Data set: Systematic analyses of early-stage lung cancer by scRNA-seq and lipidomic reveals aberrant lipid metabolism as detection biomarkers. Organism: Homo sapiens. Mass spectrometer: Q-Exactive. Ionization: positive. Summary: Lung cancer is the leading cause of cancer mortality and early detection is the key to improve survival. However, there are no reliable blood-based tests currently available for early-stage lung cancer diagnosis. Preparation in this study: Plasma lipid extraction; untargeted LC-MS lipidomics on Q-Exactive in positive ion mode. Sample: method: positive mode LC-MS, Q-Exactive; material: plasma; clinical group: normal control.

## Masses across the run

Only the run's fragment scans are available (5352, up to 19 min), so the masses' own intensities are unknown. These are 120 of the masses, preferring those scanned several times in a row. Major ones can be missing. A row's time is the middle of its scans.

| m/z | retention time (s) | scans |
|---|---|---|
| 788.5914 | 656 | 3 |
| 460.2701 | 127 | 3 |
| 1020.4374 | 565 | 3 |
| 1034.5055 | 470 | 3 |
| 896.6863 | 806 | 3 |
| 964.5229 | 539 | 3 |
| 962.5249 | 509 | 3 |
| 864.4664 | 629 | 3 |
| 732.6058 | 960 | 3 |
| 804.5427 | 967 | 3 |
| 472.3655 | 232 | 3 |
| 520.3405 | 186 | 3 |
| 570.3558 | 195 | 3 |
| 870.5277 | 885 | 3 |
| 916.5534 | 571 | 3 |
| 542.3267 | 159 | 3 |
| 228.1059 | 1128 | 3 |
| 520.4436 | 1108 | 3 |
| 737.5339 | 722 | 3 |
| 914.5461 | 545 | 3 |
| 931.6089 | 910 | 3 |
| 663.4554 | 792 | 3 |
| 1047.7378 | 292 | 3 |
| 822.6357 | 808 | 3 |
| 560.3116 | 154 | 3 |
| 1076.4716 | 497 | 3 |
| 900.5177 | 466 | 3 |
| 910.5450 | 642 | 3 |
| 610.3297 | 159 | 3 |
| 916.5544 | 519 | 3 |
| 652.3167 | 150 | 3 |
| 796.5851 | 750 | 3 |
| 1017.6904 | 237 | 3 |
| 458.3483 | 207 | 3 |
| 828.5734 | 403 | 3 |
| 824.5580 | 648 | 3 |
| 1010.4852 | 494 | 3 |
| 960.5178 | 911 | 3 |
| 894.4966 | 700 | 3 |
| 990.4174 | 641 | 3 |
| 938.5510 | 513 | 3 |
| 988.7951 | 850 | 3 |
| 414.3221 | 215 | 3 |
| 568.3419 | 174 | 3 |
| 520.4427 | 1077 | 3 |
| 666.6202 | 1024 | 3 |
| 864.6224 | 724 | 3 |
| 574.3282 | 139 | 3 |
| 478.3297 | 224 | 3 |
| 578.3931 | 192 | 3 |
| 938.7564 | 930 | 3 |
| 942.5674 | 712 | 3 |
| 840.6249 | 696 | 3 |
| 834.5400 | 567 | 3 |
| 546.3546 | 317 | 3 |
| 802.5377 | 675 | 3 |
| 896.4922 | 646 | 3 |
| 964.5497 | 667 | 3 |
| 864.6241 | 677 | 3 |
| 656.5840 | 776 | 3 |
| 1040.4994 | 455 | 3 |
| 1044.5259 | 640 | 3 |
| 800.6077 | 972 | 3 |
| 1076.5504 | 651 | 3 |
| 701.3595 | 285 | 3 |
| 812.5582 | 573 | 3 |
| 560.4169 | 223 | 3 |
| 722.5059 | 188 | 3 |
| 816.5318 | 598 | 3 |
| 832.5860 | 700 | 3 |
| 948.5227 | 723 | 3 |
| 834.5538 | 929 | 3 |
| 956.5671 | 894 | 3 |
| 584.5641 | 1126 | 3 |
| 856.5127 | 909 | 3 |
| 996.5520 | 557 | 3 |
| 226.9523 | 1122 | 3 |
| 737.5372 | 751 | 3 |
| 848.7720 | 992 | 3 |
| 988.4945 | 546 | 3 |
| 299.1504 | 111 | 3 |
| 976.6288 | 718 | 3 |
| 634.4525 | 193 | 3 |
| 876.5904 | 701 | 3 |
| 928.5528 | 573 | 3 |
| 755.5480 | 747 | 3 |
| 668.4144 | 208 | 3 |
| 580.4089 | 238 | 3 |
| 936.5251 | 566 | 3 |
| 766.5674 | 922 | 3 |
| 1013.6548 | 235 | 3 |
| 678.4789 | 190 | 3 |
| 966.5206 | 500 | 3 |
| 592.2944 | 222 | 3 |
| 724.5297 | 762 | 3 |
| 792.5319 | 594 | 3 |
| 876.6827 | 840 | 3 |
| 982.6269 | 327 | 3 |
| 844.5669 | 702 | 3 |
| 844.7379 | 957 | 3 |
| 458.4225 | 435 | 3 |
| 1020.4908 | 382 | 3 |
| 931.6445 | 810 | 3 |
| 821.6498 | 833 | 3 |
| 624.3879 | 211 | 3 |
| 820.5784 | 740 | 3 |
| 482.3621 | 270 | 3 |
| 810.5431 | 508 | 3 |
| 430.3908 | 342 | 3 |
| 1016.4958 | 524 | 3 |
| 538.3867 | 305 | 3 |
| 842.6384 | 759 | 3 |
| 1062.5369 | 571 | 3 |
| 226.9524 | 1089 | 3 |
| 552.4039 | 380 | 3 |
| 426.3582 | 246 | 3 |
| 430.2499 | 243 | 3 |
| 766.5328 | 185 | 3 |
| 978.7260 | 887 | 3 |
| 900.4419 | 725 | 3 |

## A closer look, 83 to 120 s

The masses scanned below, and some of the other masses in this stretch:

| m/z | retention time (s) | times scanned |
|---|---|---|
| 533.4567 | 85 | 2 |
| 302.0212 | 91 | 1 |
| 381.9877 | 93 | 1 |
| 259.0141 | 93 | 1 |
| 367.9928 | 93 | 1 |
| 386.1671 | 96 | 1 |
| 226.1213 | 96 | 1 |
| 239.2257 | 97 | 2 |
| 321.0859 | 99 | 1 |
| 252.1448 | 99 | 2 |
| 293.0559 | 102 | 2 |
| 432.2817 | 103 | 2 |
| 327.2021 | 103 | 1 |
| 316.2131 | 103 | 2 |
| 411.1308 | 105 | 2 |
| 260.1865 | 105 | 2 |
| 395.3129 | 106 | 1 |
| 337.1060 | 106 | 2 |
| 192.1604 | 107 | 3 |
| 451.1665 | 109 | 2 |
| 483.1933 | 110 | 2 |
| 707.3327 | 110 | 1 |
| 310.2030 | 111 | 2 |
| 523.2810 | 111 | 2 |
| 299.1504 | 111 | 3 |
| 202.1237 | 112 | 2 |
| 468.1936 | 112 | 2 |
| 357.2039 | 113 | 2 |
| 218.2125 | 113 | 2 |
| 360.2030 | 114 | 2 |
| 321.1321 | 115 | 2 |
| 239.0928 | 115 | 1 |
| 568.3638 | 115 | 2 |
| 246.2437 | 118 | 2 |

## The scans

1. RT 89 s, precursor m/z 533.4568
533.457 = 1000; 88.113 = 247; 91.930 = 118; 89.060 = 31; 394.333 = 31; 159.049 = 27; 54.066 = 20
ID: Ion formula C32H62NaO4+; adduct and structure open. Another ion of the same compound would help confirm this.

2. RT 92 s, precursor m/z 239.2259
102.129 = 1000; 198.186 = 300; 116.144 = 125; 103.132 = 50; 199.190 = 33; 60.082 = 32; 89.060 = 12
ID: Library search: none. No confident formula. Fragments with one fitting formula: 102.129 C6H16N+.

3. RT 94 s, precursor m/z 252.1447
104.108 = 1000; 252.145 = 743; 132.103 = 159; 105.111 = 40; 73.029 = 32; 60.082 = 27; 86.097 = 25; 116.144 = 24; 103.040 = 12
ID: Ion C10H22NO6+, likely [M]+ of C10H22NO6; structure open. Confidence 0.80.
Fragment ions: 104.108: C5H14NO+; 132.103: C6H14NO2+; 252.145: C10H22NO6+ precursor
Structure candidates for C10H22NO6 [M]+, most likely first: C[N+](C)(C)CCOC(=O)C(O)C(O)C(O)CO (in silico): 0.20; something else: 0.80

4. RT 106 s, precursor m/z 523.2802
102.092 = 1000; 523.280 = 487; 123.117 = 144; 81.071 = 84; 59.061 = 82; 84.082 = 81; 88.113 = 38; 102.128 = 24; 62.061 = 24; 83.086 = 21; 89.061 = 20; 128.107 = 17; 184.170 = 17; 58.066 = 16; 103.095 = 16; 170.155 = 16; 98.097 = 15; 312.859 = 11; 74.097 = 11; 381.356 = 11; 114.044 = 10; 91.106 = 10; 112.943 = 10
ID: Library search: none. No confident formula. Fragments with one fitting formula: 84.082 C5H10N+, 81.071 C6H9+, 59.061 C2H7N2+.

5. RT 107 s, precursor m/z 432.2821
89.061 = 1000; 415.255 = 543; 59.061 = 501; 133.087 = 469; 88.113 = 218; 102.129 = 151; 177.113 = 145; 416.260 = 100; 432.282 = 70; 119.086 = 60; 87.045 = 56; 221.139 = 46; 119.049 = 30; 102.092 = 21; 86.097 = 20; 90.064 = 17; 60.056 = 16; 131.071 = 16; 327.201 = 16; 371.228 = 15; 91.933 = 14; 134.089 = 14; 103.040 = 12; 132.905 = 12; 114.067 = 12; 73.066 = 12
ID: Ion formula C18H42NO10+; adduct and structure open. Confidence 0.97. Likely class: Organooxygen compounds. A better scan would help confirm this.
Fragment ions: 87.045: C4H7O2+; 89.061: C4H9O2+; 119.086: C9H11+; 133.087: C6H13O3+; 177.113: C8H17O4+; 221.139: C10H21O5+; 415.255: C18H39O10+ (loss of NH3); 432.282: C18H42NO10+ precursor

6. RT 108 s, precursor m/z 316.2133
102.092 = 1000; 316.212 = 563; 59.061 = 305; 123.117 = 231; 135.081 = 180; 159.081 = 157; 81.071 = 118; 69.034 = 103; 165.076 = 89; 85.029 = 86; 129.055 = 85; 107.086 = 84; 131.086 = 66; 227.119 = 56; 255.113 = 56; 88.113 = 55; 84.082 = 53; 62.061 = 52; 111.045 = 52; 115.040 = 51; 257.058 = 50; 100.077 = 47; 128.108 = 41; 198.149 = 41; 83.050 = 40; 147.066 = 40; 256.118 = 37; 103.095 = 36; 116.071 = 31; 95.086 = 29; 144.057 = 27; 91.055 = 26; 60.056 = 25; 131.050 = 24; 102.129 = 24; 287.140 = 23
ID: Tentative composition C16H30NO5+. A better scan would help confirm this. Confidence 0.77.
Fragment ions: 62.061: C2H8NO+; 69.034: C4H5O+; 81.071: C6H9+; 83.050: C5H7O+; 84.082: C5H10N+; 85.029: C4H5O2+; 88.113: C5H14N+; 100.077: C5H10NO+; 102.092: C5H12NO+; 107.086: C8H11+; 111.045: C6H7O2+; 115.040: C5H7O3+; 123.117: C9H15+; 128.108: C7H14NO+; 129.055: C6H9O3+; 131.086: C10H11+; 135.081: C9H11O+; 159.081: C11H11O+; 165.076: C6H13O5+; 198.149: C11H20NO2+; 316.212: C16H30NO5+ precursor

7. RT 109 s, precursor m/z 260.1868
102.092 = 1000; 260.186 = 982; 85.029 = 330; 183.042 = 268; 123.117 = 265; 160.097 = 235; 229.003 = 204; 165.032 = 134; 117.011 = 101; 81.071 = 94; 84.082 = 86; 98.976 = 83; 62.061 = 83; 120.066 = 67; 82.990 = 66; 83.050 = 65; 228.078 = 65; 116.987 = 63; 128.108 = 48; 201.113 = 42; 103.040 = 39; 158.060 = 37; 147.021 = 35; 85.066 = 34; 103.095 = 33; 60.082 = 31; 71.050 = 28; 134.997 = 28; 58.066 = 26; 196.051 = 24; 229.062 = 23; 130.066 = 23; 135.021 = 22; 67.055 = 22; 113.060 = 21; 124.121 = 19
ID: Tentative composition C13H26NO4+. Confidence 0.53.
Fragment ions: 62.061: C2H8NO+; 81.071: C6H9+; 83.050: C5H7O+; 84.082: C5H10N+; 85.029: C4H5O2+; 102.092: C5H12NO+; 120.066: C4H10NO3+; 123.117: C9H15+; 128.108: C7H14NO+; 160.097: C7H14NO3+; 201.113: C10H17O4+ (loss of C3H9N); 260.186: C13H26NO4+ precursor

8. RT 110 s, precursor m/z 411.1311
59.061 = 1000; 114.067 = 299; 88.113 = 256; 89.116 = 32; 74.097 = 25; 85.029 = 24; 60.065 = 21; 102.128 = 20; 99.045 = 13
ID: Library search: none. Candidate ion formulas, none certain: C20H19N4O6+ 0.15. Fragments with one fitting formula: 88.113 C5H14N+, 59.061 C2H7N2+.

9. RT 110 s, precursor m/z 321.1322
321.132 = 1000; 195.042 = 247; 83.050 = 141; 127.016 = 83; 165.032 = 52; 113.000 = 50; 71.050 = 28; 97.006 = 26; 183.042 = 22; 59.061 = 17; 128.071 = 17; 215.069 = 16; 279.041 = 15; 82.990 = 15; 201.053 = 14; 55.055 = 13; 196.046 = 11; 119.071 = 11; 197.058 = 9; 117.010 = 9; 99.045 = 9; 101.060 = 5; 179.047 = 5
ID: Tentative composition C15H22NaO6+. Another ion of the same compound would help confirm this. Confidence 0.81.
Fragment ions: 55.055: C4H7+; 71.050: C4H7O+; 83.050: C5H7O+; 119.071: C5H11O3+; 127.016: C7H4NaO+; 201.053: C10H10NaO3+; 215.069: C11H12NaO3+; 321.132: C15H22NaO6+ precursor

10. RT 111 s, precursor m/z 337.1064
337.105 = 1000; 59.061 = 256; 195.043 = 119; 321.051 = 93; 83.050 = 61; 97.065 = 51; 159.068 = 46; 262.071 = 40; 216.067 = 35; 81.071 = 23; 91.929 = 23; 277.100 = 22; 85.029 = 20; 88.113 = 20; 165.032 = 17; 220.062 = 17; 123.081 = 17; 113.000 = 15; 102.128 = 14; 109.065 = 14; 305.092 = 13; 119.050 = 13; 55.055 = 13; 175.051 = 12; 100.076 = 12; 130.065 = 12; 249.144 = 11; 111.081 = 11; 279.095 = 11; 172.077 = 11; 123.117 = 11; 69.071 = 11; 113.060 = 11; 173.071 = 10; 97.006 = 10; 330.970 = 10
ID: Tentative composition C15H22KO6+. Another ion of the same compound would help confirm this.

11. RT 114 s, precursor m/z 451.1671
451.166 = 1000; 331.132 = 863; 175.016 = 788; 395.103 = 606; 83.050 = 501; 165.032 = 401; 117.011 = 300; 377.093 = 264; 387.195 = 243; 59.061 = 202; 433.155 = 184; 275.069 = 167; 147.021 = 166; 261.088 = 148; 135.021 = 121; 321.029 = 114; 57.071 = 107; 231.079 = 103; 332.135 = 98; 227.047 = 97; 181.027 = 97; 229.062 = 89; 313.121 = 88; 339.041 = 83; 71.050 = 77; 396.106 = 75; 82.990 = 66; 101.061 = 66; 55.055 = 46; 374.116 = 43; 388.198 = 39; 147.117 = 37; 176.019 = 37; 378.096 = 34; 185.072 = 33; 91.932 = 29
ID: Tentative composition C19H33O8P2+. Confidence 0.61.
Fragment ions: 55.055: C4H7+; 57.071: C4H9+; 71.050: C4H7O+; 82.990: H4O3P+; 83.050: C5H7O+; 101.061: C5H9O2+; 135.021: C4H8O3P+; 147.021: C5H8O3P+; 147.117: C11H15+; 165.032: C5H10O4P+; 175.016: C6H8O4P+; 181.027: C5H10O5P+; 227.047: C10H12O4P+; 231.079: C10H16O4P+; 313.121: C15H22O5P+; 321.029: C11H15O7P2+; 339.041: C11H17O8P2+; 377.093: C15H23O7P2+ (loss of C4H10O); 395.103: C15H25O8P2+ (loss of C4H8); 433.155: C19H31O7P2+ (loss of H2O); 451.166: C19H33O8P2+ precursor

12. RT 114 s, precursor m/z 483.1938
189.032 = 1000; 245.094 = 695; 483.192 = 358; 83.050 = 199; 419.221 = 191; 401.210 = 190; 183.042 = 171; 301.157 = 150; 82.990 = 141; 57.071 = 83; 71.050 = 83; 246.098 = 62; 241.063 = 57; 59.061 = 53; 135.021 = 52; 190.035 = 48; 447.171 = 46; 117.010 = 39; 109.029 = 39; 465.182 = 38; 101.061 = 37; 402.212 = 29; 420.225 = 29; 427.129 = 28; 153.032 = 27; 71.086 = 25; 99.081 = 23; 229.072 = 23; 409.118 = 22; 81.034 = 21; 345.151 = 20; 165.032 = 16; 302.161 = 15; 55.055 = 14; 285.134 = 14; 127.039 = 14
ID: Likely metal adduct ion. Confidence 0.58.

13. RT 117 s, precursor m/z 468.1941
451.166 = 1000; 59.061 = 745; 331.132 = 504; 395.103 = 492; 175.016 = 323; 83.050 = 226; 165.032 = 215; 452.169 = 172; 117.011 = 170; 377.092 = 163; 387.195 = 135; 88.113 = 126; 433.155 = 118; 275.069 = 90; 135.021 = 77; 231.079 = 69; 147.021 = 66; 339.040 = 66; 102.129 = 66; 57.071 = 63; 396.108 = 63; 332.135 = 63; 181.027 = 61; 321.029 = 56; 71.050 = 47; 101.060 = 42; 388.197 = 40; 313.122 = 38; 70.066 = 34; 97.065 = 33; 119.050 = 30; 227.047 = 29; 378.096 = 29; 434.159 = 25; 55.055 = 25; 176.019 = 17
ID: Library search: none. Candidate ion formulas, none certain: C28H26N3O4+ 0.57. Under C28H26N3O4+: fragment formulas: 451.166 C28H23N2O4+, 433.155 C28H21N2O3+, 395.103 C24H15N2O4+, 231.079 C12H11N2O3+, 181.027 C7H5N2O4+, 165.032 C7H5N2O3+, 101.060 C5H9O2+, 88.113 C5H14N+, 83.050 C5H7O+, 71.050 C4H7O+, 59.061 C2H7N2+, 57.071 C4H9+.

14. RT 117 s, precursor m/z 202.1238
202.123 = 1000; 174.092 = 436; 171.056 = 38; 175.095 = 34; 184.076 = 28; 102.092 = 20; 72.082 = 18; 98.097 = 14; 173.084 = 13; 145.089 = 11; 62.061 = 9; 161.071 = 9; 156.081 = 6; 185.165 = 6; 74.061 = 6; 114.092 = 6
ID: Tentative composition C13H16NO+. Confidence 0.58.
Fragment ions: 72.082: C4H10N+; 102.092: C5H12NO+; 174.092: C11H12NO+ (loss of C2H4); 202.123: C13H16NO+ precursor
Structure candidates for C13H15NO [M+H]+, most likely first: 6-ethoxy-2,4-dimethylquinoline, CCOc1ccc2nc(C)cc(C)c2c1: 0.37; something else: 0.63

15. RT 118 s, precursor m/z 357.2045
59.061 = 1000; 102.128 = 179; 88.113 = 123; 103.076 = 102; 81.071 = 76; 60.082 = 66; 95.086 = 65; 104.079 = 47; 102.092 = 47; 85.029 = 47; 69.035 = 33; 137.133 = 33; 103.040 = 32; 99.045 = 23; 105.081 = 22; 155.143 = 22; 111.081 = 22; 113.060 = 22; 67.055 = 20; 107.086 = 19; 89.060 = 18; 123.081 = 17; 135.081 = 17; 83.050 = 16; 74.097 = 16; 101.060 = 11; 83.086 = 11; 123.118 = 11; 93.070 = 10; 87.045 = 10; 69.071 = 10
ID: Tentative composition C22H29O4+. A better scan would help confirm this. Some main peaks are unassigned, so the spectrum may be mixed.

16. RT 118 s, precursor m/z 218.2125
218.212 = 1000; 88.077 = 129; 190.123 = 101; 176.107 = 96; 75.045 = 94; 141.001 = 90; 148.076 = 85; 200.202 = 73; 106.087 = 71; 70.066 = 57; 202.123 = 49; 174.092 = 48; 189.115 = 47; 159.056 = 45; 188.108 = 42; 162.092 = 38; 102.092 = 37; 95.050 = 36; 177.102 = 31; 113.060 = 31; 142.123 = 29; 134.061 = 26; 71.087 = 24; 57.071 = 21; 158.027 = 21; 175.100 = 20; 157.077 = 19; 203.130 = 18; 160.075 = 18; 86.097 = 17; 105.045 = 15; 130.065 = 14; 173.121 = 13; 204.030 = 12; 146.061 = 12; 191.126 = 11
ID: Tentative composition C12H28NO2+.

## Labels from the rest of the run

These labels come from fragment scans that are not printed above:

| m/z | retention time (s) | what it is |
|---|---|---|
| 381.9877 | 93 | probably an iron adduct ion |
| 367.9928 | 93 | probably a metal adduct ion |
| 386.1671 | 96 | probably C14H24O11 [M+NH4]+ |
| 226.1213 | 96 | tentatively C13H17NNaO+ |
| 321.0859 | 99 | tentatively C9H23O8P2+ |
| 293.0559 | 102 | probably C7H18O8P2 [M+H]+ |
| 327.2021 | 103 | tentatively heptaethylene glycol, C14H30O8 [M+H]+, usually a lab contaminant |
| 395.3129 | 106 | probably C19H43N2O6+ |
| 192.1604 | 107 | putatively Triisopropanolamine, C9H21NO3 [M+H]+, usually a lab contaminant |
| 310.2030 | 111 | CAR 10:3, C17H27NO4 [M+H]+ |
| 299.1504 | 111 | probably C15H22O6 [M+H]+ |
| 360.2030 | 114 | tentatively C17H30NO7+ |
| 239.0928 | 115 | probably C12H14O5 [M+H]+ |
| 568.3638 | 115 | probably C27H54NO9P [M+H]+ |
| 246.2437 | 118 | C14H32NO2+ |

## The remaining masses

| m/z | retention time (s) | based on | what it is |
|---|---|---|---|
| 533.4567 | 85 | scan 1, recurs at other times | probably C32H62NaO4+ (perhaps background, or a peak's tail) |
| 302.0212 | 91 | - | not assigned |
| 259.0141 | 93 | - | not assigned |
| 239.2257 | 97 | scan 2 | not assigned |
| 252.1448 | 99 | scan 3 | probably C10H22NO6 [M]+ |
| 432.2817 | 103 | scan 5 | probably C18H42NO10+ |
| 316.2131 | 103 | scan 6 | tentatively C16H30NO5+ |
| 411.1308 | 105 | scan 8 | not assigned |
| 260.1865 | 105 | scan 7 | tentatively C13H26NO4+ |
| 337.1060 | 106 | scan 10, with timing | probably [M+K]+ of the molecule that gives 299.1504 (C15H22O6) |
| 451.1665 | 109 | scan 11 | tentatively C19H33O8P2+ |
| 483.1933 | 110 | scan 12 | probably a metal adduct ion |
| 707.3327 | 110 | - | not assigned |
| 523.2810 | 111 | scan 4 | not assigned |
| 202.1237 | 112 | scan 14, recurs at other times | tentatively C13H16NO+ (perhaps background, or a peak's tail) |
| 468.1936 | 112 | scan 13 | not assigned |
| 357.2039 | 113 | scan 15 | tentatively C22H29O4+ (the spectrum may be mixed) |
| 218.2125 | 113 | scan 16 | tentatively C12H28NO2+ |
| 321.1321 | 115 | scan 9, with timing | probably [M+Na]+ of the molecule that gives 299.1504 (C15H22O6) |

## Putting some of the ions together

- At 111 s, 3 masses probably come from one molecule, C15H22O6: 299.1504 [M+H]+, 321.1321 [M+Na]+ and 337.1060 [M+K]+.